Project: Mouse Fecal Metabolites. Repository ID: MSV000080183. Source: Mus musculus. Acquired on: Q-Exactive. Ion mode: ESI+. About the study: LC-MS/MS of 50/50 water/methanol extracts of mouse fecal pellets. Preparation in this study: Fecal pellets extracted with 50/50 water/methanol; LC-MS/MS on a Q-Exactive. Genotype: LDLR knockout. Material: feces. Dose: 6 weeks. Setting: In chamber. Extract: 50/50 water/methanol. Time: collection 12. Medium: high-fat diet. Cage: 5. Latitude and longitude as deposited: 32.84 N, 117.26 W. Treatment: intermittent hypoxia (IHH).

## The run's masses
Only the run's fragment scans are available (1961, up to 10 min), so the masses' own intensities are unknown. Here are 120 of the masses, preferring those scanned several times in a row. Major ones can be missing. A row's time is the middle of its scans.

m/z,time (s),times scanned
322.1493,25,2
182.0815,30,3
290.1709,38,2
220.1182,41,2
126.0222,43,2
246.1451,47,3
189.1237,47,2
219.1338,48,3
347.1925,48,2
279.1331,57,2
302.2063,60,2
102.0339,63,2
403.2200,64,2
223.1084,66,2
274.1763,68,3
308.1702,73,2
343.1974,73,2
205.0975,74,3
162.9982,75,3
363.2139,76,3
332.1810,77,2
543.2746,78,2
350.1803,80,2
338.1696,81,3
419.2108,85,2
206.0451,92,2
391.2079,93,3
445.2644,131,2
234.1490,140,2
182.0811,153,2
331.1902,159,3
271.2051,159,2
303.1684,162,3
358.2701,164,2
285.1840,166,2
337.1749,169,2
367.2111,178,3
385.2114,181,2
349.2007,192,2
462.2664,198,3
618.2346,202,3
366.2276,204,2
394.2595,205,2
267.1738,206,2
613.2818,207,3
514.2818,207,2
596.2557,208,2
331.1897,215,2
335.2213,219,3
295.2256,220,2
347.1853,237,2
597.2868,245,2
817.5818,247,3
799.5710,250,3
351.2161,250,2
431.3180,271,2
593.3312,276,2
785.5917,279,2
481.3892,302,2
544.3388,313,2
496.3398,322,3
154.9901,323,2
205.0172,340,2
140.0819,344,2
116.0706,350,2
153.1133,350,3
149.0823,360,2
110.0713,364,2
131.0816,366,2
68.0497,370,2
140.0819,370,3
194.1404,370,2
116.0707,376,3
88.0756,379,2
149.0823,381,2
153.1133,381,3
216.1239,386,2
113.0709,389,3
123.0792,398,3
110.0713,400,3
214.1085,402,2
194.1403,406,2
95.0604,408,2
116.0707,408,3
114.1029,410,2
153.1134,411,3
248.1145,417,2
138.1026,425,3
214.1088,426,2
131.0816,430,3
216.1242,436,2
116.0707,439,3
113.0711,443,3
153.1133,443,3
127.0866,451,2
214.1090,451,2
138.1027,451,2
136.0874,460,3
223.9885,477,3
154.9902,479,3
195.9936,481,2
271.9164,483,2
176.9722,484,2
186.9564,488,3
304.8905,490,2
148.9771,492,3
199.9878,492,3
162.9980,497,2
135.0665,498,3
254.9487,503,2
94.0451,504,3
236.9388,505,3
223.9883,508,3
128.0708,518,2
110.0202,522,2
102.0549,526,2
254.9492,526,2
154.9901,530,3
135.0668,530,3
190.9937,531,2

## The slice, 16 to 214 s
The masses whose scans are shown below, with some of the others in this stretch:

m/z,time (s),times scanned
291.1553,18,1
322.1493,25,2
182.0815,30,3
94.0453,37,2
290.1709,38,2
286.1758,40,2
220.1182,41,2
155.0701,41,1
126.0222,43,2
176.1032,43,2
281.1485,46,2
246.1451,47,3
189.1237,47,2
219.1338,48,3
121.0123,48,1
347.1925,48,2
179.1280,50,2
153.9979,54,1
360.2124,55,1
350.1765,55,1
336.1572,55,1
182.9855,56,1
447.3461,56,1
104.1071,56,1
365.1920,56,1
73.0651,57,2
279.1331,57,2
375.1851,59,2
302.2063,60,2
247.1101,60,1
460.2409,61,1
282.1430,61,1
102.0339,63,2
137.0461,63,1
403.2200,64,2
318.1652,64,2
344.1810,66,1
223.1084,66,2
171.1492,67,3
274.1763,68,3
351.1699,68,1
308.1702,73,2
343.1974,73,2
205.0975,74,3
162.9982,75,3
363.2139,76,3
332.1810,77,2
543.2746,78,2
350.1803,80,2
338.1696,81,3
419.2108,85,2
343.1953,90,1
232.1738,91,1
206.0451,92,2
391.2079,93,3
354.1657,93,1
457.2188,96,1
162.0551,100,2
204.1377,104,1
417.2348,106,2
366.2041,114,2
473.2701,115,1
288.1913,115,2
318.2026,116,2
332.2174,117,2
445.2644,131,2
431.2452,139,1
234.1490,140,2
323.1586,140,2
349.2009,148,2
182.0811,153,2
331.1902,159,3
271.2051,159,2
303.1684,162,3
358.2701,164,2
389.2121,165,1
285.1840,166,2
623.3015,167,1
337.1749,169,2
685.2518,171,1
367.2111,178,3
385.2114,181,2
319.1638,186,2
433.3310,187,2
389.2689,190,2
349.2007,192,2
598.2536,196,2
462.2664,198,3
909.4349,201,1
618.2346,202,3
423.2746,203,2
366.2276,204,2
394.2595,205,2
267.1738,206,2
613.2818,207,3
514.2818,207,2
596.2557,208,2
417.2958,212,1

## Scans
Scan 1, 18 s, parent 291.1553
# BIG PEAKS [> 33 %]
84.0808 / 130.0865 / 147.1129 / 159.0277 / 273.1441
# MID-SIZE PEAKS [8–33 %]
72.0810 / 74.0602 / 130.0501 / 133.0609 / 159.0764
Likely formula C12H22N2O6 ([M+H]+, ion C12H23N2O6+). Confidence 0.84. Class: Carboxylic acids and derivatives.
Peak formulas, by exact mass: 72.0810: C4H10N+ | 74.0602: C3H8NO+ | 84.0808: C5H10N+ | 130.0501: C5H8NO3+ | 130.0865: C6H12NO2+ | 133.0609: C4H9N2O3+ | 147.1129: C6H15N2O2+ | 159.0764: C6H11N2O3+ | 273.1441: C12H21N2O5+ loss of H2O

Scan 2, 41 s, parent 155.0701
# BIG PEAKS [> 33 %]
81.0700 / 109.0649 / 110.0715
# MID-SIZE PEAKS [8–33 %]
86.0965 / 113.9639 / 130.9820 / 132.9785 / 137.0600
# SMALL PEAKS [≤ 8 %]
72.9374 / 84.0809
Neutral losses: H2O to 137.0600, CH2O2 to 109.0649, C2H2O3 to 81.0700. Low-mass fragments fit 81.0700 C6H9+. Formula: undetermined. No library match.

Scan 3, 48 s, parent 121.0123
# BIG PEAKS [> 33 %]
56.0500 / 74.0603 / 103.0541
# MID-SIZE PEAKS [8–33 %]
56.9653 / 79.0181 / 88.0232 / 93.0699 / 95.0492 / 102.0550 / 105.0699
Formula: undetermined. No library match.

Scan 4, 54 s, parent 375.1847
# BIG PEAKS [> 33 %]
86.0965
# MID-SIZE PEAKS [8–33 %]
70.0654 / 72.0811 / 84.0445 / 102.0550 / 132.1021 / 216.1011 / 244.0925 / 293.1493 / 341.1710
Ion formula probably C15H27N4O7+. Confidence 0.52.
Peak formulas, by exact mass: 70.0654: C4H8N+ | 72.0811: C4H10N+ | 84.0445: C4H6NO+ | 86.0965: C5H12N+ | 102.0550: C4H8NO2+ | 132.1021: C6H14NO2+ | 216.1011: C13H14NO2+ | 244.0925: C9H14N3O5+

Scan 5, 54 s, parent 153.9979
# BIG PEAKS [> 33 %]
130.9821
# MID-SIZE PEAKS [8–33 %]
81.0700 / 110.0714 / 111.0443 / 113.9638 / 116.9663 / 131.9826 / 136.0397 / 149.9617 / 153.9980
Reads as inorganic or metal-containing ion. Confidence 0.80.

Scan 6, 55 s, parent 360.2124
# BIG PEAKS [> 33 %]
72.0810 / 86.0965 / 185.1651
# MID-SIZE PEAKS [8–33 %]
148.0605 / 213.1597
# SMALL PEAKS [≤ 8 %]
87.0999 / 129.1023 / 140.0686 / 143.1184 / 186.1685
Likely formula C16H29N3O6 ([M+H]+, ion C16H30N3O6+). A better scan would help confirm this. Confidence 0.80.
Peak formulas, by exact mass: 72.0810: C4H10N+ | 86.0965: C5H12N+ | 129.1023: C6H13N2O+ | 143.1184: C7H15N2O+ | 148.0605: C5H10NO4+ | 185.1651: C10H21N2O+ | 213.1597: C11H21N2O2+
Chance of each structure for C16H29N3O6 [M+H]+: Val-Ile-Glu, CCC(C)C(NC(=O)C(N)C(C)C)C(=O)NC(CCC(=O)O)C(=O)O: 4% | Leu-Val-Glu, CC(C)CC(N)C(=O)NC(C(=O)NC(CCC(=O)O)C(=O)O)C(C)C: 3% | Ile-Val-Glu, CCC(C)C(N)C(=O)NC(C(=O)NC(CCC(=O)O)C(=O)O)C(C)C: 3% | none of these: 90%

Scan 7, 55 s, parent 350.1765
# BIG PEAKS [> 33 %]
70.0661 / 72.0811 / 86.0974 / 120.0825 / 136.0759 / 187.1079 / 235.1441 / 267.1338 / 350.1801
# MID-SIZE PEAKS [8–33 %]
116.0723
Low-mass fragments fit 86.0974 C5H12N+, 72.0811 C4H10N+, 70.0661 C4H8N+. Often a marker: 86.0974 (leucine or isoleucine immonium), 70.0661 (proline immonium); isomers are possible. Formula: undetermined. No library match.

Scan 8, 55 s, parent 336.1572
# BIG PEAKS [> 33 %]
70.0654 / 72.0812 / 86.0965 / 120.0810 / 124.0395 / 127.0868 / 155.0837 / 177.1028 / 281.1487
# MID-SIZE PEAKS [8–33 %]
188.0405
Likely formula C13H25N3O5S ([M+H]+, ion C13H26N3O5S+). A better scan would help confirm this. Confidence 0.81.
Peak formulas, by exact mass: 70.0654: C4H8N+ | 72.0812: C4H10N+ | 86.0965: C5H12N+ | 120.0810: C8H10N+ | 124.0395: C6H6NO2+ | 127.0868: C6H11N2O+ | 177.1028: C10H13N2O+ | 188.0405: C10H8N2S+•
Chance of each structure for C13H25N3O5S [M+H]+: Ser-Val-Met, CSCCC(NC(=O)C(NC(=O)C(N)CO)C(C)C)C(=O)O: 45% | none of these: 55%

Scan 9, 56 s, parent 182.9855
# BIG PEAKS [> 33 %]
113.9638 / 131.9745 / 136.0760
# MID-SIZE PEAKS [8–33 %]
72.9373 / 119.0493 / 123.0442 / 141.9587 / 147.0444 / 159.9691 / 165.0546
Probably not a sample metabolite as such: iron adduct ion, FeC5H7N2O2+. Confidence 0.77.

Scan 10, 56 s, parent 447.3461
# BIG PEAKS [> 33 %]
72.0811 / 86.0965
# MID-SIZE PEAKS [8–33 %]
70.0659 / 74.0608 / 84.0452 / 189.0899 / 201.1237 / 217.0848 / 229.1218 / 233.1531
Low-mass fragments fit 86.0965 C5H12N+, 84.0452 C4H6NO+, 74.0608 C3H8NO+, 72.0811 C4H10N+, 70.0659 C4H8N+. Often a marker: 86.0965 (leucine or isoleucine immonium); isomers are possible. Formula: undetermined. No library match.

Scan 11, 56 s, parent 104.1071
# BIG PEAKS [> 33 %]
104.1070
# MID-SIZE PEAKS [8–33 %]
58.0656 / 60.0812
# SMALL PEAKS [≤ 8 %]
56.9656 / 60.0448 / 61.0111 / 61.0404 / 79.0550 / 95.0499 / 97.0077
[M]+ of C5H14NO, probably Choline, C[N+](C)(C)CCO. Confidence 0.79. Class: Organonitrogen compounds. A better scan would help confirm this.
Peak formulas, by exact mass: 58.0656: C3H8N+ dimethyliminium | 60.0448: C2H6NO+ loss of C3H8 | 60.0812: C3H10N+ protonated trimethylamine | 104.1070: C5H14NO+ (precursor)
Chance of each structure for C5H14NO [M]+: Choline, C[N+](C)(C)CCO: 79% | none of these: 21%

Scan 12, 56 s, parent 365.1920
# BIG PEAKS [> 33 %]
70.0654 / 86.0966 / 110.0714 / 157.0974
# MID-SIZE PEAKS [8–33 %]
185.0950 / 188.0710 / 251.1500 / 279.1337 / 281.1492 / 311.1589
Ion formula probably C15H29N2O8+. A better scan would help confirm this. Confidence 0.68.
Peak formulas, by exact mass: 70.0654: C4H8N+ | 86.0966: C5H12N+ | 157.0974: C7H13N2O2+ | 185.0950: C13H13O+ | 188.0710: C11H10NO2+ | 251.1500: C11H23O6+ | 279.1337: C14H19N2O4+ | 281.1492: C14H21N2O4+ | 311.1589: C15H23N2O5+ loss of 3 H2O

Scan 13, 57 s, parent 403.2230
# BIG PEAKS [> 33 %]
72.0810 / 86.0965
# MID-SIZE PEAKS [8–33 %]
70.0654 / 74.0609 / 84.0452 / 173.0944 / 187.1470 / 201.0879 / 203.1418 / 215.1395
Low-mass fragments fit 86.0965 C5H12N+, 84.0452 C4H6NO+, 74.0609 C3H8NO+, 72.0810 C4H10N+, 70.0654 C4H8N+. Often a marker: 86.0965 (leucine or isoleucine immonium), 70.0654 (proline immonium); isomers are possible. Formula: undetermined. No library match.

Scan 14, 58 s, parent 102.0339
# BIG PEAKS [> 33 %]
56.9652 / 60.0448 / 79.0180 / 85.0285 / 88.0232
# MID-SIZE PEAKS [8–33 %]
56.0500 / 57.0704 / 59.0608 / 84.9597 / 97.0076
Formula: undetermined. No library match.

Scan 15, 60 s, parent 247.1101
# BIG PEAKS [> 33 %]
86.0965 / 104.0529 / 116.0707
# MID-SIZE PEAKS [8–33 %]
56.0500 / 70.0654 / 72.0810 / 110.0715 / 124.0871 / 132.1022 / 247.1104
Likely Methionylproline, CSCCC(N)C(=O)N1CCCC1C(=O)O or a close isomer (C10H18N2O3S, [M+H]+). Confidence 0.71. Class: Carboxylic acids and derivatives.
Peak formulas, by exact mass: 56.0500: C3H6N+ | 70.0654: C4H8N+ | 72.0810: C4H10N+ | 86.0965: C5H12N+ | 104.0529: C4H10NS+ | 116.0707: C5H10NO2+ | 132.1022: C6H14NO2+ | 247.1104: C10H19N2O3S+ (precursor)

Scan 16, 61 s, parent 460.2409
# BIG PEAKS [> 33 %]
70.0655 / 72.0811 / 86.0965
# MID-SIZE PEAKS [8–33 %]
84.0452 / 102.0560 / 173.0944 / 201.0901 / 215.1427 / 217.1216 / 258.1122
Ion formula probably C19H34N5O8+. Confidence 0.59.
Peak formulas, by exact mass: 70.0655: C4H8N+ | 72.0811: C4H10N+ | 84.0452: C4H6NO+ | 86.0965: C5H12N+ | 102.0560: C4H8NO2+ | 173.0944: C10H11N3+• | 201.0901: C13H13O2+ | 215.1427: C15H19O+ | 217.1216: C14H17O2+

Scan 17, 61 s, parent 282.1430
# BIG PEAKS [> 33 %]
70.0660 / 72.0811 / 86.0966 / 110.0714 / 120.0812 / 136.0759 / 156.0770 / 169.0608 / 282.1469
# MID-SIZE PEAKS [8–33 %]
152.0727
Low-mass fragments fit 86.0966 C5H12N+, 72.0811 C4H10N+, 70.0660 C4H8N+. Often a marker: 86.0966 (leucine or isoleucine immonium), 70.0660 (proline immonium); isomers are possible. Formula: undetermined. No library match.

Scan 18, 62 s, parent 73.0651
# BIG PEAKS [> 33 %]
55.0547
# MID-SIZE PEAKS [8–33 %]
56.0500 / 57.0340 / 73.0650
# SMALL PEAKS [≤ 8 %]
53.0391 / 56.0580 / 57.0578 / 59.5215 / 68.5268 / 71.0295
Likely formula C4H8O ([M+H]+, ion C4H9O+). Confidence 0.99.
Peak formulas, by exact mass: 55.0547: C4H7+ loss of H2O | 57.0340: C3H5O+ loss of CH4 | 73.0650: C4H9O+ (precursor)
Chance of each structure for C4H8O [M+H]+: 2-methylpropanal, CC(C)C=O: 39% | Butanone, CCC(C)=O: 11% | none of these: 50%

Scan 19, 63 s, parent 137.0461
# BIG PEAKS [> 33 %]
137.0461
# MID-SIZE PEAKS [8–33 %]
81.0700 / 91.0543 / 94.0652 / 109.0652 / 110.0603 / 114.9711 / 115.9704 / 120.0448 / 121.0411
Likely formula C5H4N4O ([M+H]+, ion C5H5N4O+). Some main peaks are unassigned, so the spectrum may be mixed.

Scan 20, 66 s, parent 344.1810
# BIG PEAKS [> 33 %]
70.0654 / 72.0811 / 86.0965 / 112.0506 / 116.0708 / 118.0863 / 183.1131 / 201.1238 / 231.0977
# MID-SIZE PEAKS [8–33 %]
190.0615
Tentatively Leu-Asp-Pro, CC(C)CC(N)C(=O)NC(CC(=O)O)C(=O)N1CCCC1C(=O)O or a related isomer (C15H25N3O6, [M+H]+). Confidence 0.51.
Peak formulas, by exact mass: 70.0654: C4H8N+ | 72.0811: C4H10N+ | 86.0965: C5H12N+ | 112.0506: C4H6N3O+ | 116.0708: C5H10NO2+ | 118.0863: C5H12NO2+ | 183.1131: C9H15N2O2+ | 201.1238: C9H17N2O3+ | 231.0977: C9H15N2O5+
Chance of each structure for C15H25N3O6 [M+H]+: Leu-Asp-Pro, CC(C)CC(N)C(=O)NC(CC(=O)O)C(=O)N1CCCC1C(=O)O: 17% | Ile-Asp-Pro, CCC(C)C(N)C(=O)NC(CC(=O)O)C(=O)N1CCCC1C(=O)O: 8% | none of these: 75%

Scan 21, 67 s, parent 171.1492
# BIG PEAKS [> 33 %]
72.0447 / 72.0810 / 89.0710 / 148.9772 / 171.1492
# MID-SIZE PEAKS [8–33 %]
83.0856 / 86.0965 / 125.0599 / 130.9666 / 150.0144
Likely formula C9H18N2O ([M+H]+, ion C9H19N2O+). Confidence 0.85.
Peak formulas, by exact mass: 72.0447: C3H6NO+ loss of C6H13N | 72.0810: C4H10N+ loss of C5H9NO | 83.0856: C6H11+ loss of C3H8N2O | 86.0965: C5H12N+ loss of C4H7NO | 89.0710: C3H9N2O+ loss of C6H10 | 171.1492: C9H19N2O+ (precursor)

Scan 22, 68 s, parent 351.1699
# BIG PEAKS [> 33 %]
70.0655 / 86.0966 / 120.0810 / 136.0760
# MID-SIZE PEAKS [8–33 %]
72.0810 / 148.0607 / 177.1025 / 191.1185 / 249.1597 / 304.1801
Low-mass fragments fit 120.0810 C8H10N+, 86.0966 C5H12N+, 72.0810 C4H10N+, 70.0655 C4H8N+. Often a marker: 120.0810 (phenylalanine immonium), 86.0966 (leucine or isoleucine immonium), 70.0655 (proline immonium); isomers are possible. Formula: undetermined. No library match.

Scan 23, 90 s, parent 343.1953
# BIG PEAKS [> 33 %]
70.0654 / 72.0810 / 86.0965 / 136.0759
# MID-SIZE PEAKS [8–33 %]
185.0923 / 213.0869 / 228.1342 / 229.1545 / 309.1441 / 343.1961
Likely formula C15H26N4O5 ([M+H]+, ion C15H27N4O5+). Confidence 0.83. Class: Carboxylic acids and derivatives. A better scan would help confirm this.
Peak formulas, by exact mass: 70.0654: C4H8N+ | 72.0810: C4H10N+ | 86.0965: C5H12N+ | 136.0759: C8H10NO+ | 185.0923: C8H13N2O3+ | 213.0869: C9H13N2O4+ | 228.1342: C10H18N3O3+ | 229.1545: C11H21N2O3+ | 343.1961: C15H27N4O5+ (precursor)
Chance of each structure for C15H26N4O5 [M+H]+: Asn-Ile-Pro, CCC(C)C(NC(=O)C(N)CC(N)=O)C(=O)N1CCCC1C(=O)O: 10% | Asn-Leu-Pro, CC(C)CC(NC(=O)C(N)CC(N)=O)C(=O)N1CCCC1C(=O)O: 5% | none of these: 85%

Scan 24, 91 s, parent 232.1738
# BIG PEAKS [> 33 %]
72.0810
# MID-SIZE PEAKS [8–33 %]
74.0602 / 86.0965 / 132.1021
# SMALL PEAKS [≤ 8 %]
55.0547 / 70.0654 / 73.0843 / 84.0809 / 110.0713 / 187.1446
Likely formula C11H22N2O3 ([M+H]+, ion C11H23N2O3+). Confidence 0.93. Class: Carboxylic acids and derivatives. What was isolated is the M+1 isotope of that ion.

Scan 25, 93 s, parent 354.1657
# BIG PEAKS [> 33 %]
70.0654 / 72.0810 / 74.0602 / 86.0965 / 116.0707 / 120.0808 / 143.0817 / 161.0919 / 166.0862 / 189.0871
Likely Ser-Thr-Phe, CC(O)C(NC(=O)C(N)CO)C(=O)NC(Cc1ccccc1)C(=O)O or a close isomer (C16H23N3O6, [M+H]+). Confidence 0.74. Class: Polypeptides.
Peak formulas, by exact mass: 70.0654: C4H8N+ | 72.0810: C4H10N+ | 74.0602: C3H8NO+ | 86.0965: C5H12N+ | 116.0707: C5H10NO2+ | 120.0808: C8H10N+ | 143.0817: C6H11N2O2+ | 161.0919: C6H13N2O3+ | 166.0862: C9H12NO2+ | 189.0871: C7H13N2O4+

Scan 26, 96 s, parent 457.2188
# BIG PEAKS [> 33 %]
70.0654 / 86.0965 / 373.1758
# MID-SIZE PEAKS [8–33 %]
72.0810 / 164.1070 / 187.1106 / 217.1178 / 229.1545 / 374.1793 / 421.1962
Neutral losses: 2 H2O to 421.1962. Low-mass fragments fit 86.0965 C5H12N+, 72.0810 C4H10N+, 70.0654 C4H8N+. Often a marker: 86.0965 (leucine or isoleucine immonium), 70.0654 (proline immonium); isomers are possible. Formula: undetermined. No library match.

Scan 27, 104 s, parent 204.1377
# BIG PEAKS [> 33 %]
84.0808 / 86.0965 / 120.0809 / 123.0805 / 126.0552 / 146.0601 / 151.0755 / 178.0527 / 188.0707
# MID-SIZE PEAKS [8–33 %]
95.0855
Ion formula probably C13H18NO+. The call may need more than this one scan. Confidence 0.54.
Peak formulas, by exact mass: 84.0808: C5H10N+ | 86.0965: C5H12N+ | 95.0855: C7H11+ | 120.0809: C8H10N+ loss of C5H8O | 123.0805: C8H11O+ loss of C5H7N | 146.0601: C9H8NO+ loss of C4H10

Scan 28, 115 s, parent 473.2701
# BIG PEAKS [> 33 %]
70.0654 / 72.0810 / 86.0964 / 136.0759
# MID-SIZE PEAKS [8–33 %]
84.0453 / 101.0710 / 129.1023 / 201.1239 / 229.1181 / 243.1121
Ion formula probably C20H37N6O7+. A better scan would help confirm this. Confidence 0.69.
Peak formulas, by exact mass: 70.0654: C4H8N+ | 72.0810: C4H10N+ | 84.0453: C4H6NO+ | 86.0964: C5H12N+ | 101.0710: C4H9N2O+ | 129.1023: C6H13N2O+ | 136.0759: C8H10NO+ | 201.1239: C9H17N2O3+ | 229.1181: C10H17N2O4+ | 243.1121: C14H15N2O2+

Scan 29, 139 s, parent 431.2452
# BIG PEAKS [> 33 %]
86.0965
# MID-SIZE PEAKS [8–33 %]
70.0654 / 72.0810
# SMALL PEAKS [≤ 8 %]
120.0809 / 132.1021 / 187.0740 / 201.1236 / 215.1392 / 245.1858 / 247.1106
Low-mass fragments fit 120.0809 C8H10N+, 86.0965 C5H12N+, 72.0810 C4H10N+, 70.0654 C4H8N+. Often a marker: 86.0965 (leucine or isoleucine immonium), 70.0654 (proline immonium); isomers are possible. Formula: undetermined. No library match.

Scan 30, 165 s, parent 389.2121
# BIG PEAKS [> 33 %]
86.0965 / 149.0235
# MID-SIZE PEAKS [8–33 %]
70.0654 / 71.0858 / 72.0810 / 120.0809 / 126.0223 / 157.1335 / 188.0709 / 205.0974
Low-mass fragments fit 120.0809 C8H10N+, 86.0965 C5H12N+, 72.0810 C4H10N+, 71.0858 C5H11+, 70.0654 C4H8N+. Often a marker: 120.0809 (phenylalanine immonium), 86.0965 (leucine or isoleucine immonium), 70.0654 (proline immonium); isomers are possible. Formula: undetermined. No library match.

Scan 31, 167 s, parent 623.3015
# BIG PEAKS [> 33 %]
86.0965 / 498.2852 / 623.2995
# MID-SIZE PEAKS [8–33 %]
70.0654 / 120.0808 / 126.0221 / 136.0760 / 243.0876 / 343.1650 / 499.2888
Low-mass fragments fit 120.0808 C8H10N+, 86.0965 C5H12N+, 70.0654 C4H8N+. Often a marker: 120.0808 (phenylalanine immonium), 86.0965 (leucine or isoleucine immonium), 70.0654 (proline immonium); isomers are possible. Formula: undetermined. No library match.

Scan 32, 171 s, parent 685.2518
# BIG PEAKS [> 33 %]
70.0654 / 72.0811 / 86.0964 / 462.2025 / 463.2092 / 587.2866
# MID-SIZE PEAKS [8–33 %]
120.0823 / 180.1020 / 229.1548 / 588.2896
Ion formula probably C33H41N4O10S+. Confidence 0.69.
Peak formulas, by exact mass: 70.0654: C4H8N+ | 72.0811: C4H10N+ | 86.0964: C5H12N+ | 180.1020: C10H14NO2+ | 229.1548: C11H21N2O3+ | 587.2866: C33H39N4O6+ loss of H2O4S

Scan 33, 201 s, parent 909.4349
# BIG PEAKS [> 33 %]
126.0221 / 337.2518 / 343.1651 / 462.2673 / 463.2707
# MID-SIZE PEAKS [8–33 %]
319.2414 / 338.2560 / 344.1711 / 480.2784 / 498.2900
Formula: undetermined. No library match.

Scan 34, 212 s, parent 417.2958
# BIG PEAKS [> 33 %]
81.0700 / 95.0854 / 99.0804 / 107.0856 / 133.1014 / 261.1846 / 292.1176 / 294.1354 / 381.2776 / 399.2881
Low-mass fragments fit 133.1014 C10H13+, 107.0856 C8H11+, 95.0854 C7H11+, 81.0700 C6H9+. Formula: undetermined. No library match.

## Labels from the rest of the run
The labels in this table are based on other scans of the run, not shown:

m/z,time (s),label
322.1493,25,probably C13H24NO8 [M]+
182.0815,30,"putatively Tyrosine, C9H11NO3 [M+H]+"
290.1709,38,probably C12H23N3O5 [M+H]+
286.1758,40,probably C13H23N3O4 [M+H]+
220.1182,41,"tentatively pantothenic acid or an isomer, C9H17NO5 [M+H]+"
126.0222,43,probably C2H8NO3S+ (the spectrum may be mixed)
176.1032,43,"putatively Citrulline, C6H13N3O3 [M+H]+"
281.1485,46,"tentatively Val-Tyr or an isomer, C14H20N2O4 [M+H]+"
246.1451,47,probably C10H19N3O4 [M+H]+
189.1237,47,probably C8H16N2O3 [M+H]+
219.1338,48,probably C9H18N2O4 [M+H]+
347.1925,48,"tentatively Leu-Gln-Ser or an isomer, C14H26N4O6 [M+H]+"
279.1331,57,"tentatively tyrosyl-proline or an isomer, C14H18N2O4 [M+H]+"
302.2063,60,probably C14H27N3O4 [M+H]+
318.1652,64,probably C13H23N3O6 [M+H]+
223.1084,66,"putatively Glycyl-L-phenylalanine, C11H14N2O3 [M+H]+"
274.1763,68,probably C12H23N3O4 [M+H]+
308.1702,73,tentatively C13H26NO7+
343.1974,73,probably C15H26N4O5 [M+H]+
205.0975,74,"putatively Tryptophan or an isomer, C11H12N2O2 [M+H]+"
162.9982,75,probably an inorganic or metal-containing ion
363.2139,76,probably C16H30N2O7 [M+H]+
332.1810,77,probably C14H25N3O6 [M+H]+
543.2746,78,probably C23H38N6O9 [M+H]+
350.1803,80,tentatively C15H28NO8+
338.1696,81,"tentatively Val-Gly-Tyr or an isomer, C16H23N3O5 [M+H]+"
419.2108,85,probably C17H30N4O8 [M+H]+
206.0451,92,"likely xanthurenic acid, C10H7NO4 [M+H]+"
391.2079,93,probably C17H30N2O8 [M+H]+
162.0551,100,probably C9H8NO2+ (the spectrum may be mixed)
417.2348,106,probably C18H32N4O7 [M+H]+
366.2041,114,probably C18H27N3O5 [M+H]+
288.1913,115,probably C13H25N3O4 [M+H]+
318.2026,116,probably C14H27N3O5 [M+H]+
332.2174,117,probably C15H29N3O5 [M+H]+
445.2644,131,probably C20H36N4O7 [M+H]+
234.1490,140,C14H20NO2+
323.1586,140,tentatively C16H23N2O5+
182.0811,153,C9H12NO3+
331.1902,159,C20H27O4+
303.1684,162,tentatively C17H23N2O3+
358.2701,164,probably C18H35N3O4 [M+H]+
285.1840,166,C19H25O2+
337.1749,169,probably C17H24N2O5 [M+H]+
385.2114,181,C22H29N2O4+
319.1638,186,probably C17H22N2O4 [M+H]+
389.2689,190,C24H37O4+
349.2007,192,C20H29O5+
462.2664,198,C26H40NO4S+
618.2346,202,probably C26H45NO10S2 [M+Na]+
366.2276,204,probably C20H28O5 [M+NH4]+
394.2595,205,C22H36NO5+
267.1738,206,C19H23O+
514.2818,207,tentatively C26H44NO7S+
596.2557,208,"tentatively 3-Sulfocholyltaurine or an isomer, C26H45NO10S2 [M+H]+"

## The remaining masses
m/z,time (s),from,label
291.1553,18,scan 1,probably C12H22N2O6 [M+H]+
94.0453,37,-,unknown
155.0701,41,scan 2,unknown
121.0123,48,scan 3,unknown
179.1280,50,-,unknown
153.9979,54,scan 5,probably an inorganic or metal-containing ion
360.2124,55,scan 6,probably C16H29N3O6 [M+H]+
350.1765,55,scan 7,unknown
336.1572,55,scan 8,probably C13H25N3O5S [M+H]+
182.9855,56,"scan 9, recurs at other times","probably an iron adduct ion (perhaps background, or a peak's tail)"
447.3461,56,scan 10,unknown
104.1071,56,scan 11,"likely Choline, C5H14NO [M]+"
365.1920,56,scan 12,tentatively C15H29N2O8+
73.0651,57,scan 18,probably C4H8O [M+H]+
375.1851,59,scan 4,tentatively C15H27N4O7+
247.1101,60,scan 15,"likely Methionylproline or an isomer, C10H18N2O3S [M+H]+"
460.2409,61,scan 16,tentatively C19H34N5O8+
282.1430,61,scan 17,unknown
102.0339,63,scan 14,unknown
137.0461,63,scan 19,probably C5H4N4O [M+H]+ (the spectrum may be mixed)
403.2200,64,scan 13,unknown
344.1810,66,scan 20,"tentatively Leu-Asp-Pro or an isomer, C15H25N3O6 [M+H]+"
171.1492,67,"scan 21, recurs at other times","probably C9H18N2O [M+H]+ (perhaps background, or a peak's tail)"
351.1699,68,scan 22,unknown
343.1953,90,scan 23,probably C15H26N4O5 [M+H]+
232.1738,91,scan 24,perhaps an isotope peak of C11H23N2O3+
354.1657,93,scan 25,"likely Ser-Thr-Phe or an isomer, C16H23N3O6 [M+H]+"
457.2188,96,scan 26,unknown
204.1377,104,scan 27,tentatively C13H18NO+
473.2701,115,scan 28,tentatively C20H37N6O7+
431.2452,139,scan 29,unknown
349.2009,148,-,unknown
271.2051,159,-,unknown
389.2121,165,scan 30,unknown
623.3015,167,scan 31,unknown
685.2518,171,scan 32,tentatively C33H41N4O10S+
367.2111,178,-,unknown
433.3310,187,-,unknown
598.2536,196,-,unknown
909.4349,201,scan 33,unknown
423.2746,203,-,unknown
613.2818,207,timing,probably [M+NH4]+ of the molecule that gives 596.2557 (tentatively 3-Sulfocholyltaurine or an isomer)
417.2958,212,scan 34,unknown

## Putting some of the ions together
- At 208 s, 2 masses probably come from one molecule, tentatively 3-Sulfocholyltaurine or an isomer (C26H45NO10S2): 596.2557 [M+H]+ and 613.2818 [M+NH4]+.